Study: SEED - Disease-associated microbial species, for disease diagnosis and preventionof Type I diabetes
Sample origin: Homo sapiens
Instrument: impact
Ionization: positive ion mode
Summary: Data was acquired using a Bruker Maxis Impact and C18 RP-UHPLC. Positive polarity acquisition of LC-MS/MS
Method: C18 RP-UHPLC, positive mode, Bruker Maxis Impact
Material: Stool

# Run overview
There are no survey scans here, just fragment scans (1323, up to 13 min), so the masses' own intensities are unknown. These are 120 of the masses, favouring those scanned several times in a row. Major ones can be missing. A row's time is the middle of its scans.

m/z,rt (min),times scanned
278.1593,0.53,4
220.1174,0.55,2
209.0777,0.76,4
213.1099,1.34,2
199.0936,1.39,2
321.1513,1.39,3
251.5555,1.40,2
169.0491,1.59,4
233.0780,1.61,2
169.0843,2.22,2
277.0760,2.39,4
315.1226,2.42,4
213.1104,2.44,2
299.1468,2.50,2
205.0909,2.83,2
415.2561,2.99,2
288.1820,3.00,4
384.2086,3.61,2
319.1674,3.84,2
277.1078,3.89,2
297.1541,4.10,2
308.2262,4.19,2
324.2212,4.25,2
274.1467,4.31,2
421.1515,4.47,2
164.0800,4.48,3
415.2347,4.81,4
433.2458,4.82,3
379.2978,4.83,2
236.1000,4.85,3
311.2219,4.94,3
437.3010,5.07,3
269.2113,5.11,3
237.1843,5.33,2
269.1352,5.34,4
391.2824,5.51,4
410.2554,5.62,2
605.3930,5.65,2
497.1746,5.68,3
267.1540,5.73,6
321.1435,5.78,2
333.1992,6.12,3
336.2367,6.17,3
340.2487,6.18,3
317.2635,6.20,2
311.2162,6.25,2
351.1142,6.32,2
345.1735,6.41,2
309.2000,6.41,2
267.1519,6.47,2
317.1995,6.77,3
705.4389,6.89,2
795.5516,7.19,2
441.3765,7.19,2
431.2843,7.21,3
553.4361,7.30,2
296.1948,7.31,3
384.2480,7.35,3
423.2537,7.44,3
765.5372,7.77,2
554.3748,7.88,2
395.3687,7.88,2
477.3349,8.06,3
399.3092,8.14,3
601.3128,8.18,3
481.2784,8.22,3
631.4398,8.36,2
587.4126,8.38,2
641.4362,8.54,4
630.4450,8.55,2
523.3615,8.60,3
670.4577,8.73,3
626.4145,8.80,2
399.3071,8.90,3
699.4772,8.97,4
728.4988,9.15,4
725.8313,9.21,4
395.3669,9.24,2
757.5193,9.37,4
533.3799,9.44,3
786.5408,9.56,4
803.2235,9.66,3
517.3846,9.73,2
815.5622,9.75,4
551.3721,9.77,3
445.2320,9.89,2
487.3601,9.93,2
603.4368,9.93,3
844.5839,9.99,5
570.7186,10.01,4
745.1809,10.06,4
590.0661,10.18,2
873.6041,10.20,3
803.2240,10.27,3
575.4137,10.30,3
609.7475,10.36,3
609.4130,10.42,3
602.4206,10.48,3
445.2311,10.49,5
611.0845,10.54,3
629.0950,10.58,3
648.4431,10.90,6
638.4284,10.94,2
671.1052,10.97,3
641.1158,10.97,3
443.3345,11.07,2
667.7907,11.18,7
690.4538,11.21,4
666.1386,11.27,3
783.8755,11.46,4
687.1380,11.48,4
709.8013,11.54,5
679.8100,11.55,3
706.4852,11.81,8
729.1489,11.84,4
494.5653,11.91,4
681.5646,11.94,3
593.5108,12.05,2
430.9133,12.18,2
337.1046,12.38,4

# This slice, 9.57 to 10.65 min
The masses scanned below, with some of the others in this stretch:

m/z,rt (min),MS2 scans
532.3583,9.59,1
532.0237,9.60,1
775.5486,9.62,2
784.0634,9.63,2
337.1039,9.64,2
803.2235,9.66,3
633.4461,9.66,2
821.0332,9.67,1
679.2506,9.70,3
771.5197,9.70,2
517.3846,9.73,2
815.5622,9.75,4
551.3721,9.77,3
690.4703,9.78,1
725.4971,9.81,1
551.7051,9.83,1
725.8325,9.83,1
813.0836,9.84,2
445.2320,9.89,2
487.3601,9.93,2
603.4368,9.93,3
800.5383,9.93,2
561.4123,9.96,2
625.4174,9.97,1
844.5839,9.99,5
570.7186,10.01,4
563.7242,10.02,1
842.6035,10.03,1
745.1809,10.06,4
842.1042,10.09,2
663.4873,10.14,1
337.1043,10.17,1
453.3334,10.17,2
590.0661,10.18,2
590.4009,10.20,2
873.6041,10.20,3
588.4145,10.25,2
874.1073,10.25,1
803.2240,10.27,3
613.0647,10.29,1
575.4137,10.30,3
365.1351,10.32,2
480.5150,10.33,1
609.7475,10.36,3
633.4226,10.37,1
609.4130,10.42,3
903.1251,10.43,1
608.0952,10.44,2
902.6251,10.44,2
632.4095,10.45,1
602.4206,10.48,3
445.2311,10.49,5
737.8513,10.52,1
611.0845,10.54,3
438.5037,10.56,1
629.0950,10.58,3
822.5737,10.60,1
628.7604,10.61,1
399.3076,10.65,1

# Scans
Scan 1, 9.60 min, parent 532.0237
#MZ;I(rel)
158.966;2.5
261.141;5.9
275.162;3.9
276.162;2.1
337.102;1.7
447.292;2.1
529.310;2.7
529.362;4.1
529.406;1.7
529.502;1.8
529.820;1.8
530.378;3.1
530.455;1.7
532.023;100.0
Likely inorganic or metal-containing ion. A better scan would help confirm this. Confidence 0.55.

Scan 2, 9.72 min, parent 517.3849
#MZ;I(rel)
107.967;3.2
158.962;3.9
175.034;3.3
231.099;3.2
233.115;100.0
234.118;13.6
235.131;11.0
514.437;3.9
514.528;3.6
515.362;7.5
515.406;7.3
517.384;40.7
Candidate ion formulas, none certain: C27H53N2O7+ 0.10.

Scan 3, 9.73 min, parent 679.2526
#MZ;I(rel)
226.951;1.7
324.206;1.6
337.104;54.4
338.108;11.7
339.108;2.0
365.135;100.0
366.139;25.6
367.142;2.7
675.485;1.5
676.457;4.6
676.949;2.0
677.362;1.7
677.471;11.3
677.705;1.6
Candidate ion formulas, none certain: C40H39O10+ 0.18.

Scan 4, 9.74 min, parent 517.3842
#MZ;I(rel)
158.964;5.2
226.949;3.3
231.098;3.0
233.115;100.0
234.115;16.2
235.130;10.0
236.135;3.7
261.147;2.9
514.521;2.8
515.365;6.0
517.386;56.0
Likely formula C30H54O5 ([M+Na]+, ion C30H54NaO5+). Confidence 0.87.

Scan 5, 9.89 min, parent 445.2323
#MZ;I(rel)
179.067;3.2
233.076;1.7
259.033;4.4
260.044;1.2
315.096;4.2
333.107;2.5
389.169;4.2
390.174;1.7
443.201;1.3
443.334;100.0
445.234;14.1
Tentative composition C20H39NaO7P+. Some main peaks are unassigned, so the spectrum may be mixed.

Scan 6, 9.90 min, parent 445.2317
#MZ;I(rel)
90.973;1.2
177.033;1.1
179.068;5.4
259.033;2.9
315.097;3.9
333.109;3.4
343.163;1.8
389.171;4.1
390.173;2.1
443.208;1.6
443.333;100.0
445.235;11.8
Tentative composition C20H39NaO7P+. Some main peaks are unassigned, so the spectrum may be mixed.

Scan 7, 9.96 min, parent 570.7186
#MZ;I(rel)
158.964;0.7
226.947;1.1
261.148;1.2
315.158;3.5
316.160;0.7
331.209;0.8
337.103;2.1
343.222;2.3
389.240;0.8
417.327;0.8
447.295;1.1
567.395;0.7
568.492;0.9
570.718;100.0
Likely inorganic or metal-containing ion. A better scan would help confirm this. Confidence 0.70.

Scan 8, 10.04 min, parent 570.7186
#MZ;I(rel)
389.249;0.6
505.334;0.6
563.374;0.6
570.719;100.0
Likely inorganic or metal-containing ion. A better scan would help confirm this. Confidence 0.65.

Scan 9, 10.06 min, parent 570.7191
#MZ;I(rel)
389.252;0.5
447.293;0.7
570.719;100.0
Likely inorganic or metal-containing ion. A better scan would help confirm this. Confidence 0.67.

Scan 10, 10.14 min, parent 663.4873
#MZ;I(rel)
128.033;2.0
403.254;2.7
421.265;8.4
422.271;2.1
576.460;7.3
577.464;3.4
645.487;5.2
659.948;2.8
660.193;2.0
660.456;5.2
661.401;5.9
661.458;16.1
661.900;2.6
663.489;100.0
Tentative composition C36H68N2NaO7+. A better scan would help confirm this.

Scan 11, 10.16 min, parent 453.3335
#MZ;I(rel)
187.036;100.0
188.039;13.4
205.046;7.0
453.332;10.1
Tentative composition C28H46NaO3+. Confidence 0.58.
Structure candidates for C28H46O3 [M+Na]+, most likely first: 11% Cc1c(O)cc2c(c1C=O)OC(C)(CCCC(C)CCCC(C)CCCC(C)C)CC2; 10% Cc1cc(O)c(C=O)c2c1OC(C)(CCCC(C)CCCC(C)CCCC(C)C)CC2; 6% CC(=O)c1c(O)ccc2c1OC(C)(CCCC(C)CCCC(C)CCCC(C)C)CC2; 4% CC(=O)c1cc2c(cc1O)OC(C)(CCCC(C)CCCC(C)CCCC(C)C)CC2; 69% other
Peak assignments: 187.036 = C9H8NaO3+; 453.332 = C28H46NaO3+ (precursor)

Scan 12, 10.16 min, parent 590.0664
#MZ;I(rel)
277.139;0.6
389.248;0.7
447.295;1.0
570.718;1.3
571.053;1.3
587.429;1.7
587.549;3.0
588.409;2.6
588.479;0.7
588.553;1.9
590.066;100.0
Likely inorganic or metal-containing ion. A better scan would help confirm this. Confidence 0.71.

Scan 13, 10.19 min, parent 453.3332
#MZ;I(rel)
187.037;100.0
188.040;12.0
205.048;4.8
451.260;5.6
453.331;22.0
Tentative composition C28H46NaO3+. Confidence 0.58.
Structure candidates for C28H46O3 [M+Na]+, most likely first: 11% Cc1c(O)cc2c(c1C=O)OC(C)(CCCC(C)CCCC(C)CCCC(C)C)CC2; 10% Cc1cc(O)c(C=O)c2c1OC(C)(CCCC(C)CCCC(C)CCCC(C)C)CC2; 6% CC(=O)c1c(O)ccc2c1OC(C)(CCCC(C)CCCC(C)CCCC(C)C)CC2; 4% CC(=O)c1cc2c(cc1O)OC(C)(CCCC(C)CCCC(C)CCCC(C)C)CC2; 69% other

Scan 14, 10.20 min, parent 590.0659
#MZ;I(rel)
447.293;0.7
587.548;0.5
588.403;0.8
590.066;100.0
Likely inorganic or metal-containing ion. A better scan would help confirm this. Confidence 0.69.

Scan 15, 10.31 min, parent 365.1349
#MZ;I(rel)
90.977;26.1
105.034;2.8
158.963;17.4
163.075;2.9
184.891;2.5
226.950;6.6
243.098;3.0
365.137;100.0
Tentative composition C20H22NaO5+. A better scan would help confirm this.

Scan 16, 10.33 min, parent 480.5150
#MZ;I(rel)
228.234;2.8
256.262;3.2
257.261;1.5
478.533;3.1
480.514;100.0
Likely formula C32H65NO ([M+H]+, ion C32H66NO+). A better scan would help confirm this. Confidence 0.84.
Structure candidates for C32H65NO [M+H]+, most likely first: 9% N-tetradecyloctadecanamide, CCCCCCCCCCCCCCCCCC(=O)NCCCCCCCCCCCCCC; 7% N-hexadecylhexadecanamide, CCCCCCCCCCCCCCCCNC(=O)CCCCCCCCCCCCCCC; 4% N-octadecyltetradecanamide, CCCCCCCCCCCCCCCCCCNC(=O)CCCCCCCCCCCCC; 80% other
Peak assignments: 228.234 = C14H30NO+; 256.262 = C16H34NO+; 480.514 = C32H66NO+ (precursor)

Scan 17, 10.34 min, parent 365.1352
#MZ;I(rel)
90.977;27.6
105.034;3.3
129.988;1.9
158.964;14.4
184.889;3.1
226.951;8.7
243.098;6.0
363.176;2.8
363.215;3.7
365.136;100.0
Tentative composition C20H22NaO5+. A better scan would help confirm this.

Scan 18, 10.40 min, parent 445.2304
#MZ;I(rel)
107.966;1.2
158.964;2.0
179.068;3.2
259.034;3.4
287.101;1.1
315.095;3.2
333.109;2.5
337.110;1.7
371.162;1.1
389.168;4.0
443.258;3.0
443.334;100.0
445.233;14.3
Tentative composition C20H39NaO7P+. Some main peaks are unassigned, so the spectrum may be mixed.

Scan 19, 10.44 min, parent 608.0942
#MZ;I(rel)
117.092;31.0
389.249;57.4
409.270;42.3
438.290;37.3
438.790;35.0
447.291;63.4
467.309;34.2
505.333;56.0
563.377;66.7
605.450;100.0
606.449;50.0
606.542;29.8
Likely inorganic or metal-containing ion. A better scan would help confirm this. Confidence 0.74.

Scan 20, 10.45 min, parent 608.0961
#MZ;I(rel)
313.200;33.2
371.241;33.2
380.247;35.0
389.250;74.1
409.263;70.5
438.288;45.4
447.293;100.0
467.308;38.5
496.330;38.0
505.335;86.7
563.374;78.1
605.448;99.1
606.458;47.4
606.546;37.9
Likely inorganic or metal-containing ion. A better scan would help confirm this. Confidence 0.76.

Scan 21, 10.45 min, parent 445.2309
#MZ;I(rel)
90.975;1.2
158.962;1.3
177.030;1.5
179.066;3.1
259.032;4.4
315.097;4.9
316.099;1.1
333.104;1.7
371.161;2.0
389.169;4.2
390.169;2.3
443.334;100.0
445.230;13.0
Tentative composition C20H39NaO7P+. Some main peaks are unassigned, so the spectrum may be mixed.

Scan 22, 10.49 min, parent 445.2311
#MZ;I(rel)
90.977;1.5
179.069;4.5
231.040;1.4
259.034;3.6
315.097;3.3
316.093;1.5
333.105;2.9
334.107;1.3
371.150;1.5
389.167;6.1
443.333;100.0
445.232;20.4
Tentative composition C20H39NaO7P+. Some main peaks are unassigned, so the spectrum may be mixed.

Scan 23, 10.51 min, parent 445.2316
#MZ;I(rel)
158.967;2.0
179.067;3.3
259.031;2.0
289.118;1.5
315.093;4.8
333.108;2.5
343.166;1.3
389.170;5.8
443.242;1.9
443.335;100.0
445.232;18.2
Tentative composition C20H39NaO7P+. Some main peaks are unassigned, so the spectrum may be mixed.

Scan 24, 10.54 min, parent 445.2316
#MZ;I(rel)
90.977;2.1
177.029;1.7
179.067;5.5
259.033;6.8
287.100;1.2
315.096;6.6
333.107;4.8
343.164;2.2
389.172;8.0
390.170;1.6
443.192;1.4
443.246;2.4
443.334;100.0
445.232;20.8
Tentative composition C20H39NaO7P+. Some main peaks are unassigned, so the spectrum may be mixed.

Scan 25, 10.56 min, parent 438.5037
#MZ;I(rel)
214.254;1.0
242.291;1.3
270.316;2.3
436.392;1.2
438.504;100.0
Ion formula C30H64N+; adduct and structure open. Confidence 0.94.
Structure candidates for C30H64N [M]+, most likely first: 25% dodecyl-hexadecyl-dimethylazanium, CCCCCCCCCCCCCCCC[N+](C)(C)CCCCCCCCCCCC; 75% other
Peak assignments: 214.254 = C14H32N+; 270.316 = C18H40N+ (loss of C12H24); 438.504 = C30H64N+ (precursor)

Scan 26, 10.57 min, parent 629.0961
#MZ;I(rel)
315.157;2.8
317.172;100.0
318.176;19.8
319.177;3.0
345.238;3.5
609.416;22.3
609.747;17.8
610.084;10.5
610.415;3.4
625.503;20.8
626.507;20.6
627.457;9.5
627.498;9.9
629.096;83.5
Likely inorganic or metal-containing ion. A better scan would help confirm this. Confidence 0.60.

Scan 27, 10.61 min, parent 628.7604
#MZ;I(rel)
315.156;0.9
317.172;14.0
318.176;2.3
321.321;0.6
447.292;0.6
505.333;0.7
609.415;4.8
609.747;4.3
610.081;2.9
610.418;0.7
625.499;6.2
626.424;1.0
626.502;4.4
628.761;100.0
Likely inorganic or metal-containing ion. A better scan would help confirm this. Confidence 0.70.

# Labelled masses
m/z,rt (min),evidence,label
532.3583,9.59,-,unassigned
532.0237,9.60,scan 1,probably an inorganic or metal-containing ion
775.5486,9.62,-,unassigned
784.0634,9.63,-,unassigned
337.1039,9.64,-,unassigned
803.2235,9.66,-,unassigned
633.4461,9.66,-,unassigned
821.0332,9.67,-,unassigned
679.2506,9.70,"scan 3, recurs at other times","unassigned (perhaps background, or a peak's tail)"
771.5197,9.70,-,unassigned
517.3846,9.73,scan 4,probably C30H54O5 [M+Na]+
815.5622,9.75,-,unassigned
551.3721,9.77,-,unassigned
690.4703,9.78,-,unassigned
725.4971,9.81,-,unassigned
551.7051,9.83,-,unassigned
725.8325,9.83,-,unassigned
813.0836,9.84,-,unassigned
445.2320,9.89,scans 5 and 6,tentatively C20H39NaO7P+ (the spectrum may be mixed)
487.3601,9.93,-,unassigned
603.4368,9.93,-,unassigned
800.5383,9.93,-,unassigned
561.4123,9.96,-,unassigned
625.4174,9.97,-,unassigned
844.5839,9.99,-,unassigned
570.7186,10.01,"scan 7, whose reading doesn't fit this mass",unassigned
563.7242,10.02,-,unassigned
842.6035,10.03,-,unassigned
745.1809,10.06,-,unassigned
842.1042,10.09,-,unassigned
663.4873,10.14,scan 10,tentatively C36H68N2NaO7+
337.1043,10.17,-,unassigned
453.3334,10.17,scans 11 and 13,tentatively C28H46NaO3+
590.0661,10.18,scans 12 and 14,probably an inorganic or metal-containing ion
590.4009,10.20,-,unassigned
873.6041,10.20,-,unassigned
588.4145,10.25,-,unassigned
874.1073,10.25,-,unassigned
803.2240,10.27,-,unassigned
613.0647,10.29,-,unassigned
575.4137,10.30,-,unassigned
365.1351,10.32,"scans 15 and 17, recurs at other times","tentatively C20H22NaO5+ (perhaps background, or a peak's tail)"
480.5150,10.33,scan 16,probably C32H65NO [M+H]+
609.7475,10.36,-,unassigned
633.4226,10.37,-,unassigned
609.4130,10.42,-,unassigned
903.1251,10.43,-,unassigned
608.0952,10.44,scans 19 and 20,probably an inorganic or metal-containing ion
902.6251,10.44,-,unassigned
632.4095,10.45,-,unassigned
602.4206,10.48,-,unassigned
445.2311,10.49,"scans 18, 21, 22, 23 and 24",tentatively C20H39NaO7P+ (the spectrum may be mixed)
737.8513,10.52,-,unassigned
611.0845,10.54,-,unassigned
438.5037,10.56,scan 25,C30H64N+
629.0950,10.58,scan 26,probably an inorganic or metal-containing ion
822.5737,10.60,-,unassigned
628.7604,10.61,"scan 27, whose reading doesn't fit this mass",unassigned
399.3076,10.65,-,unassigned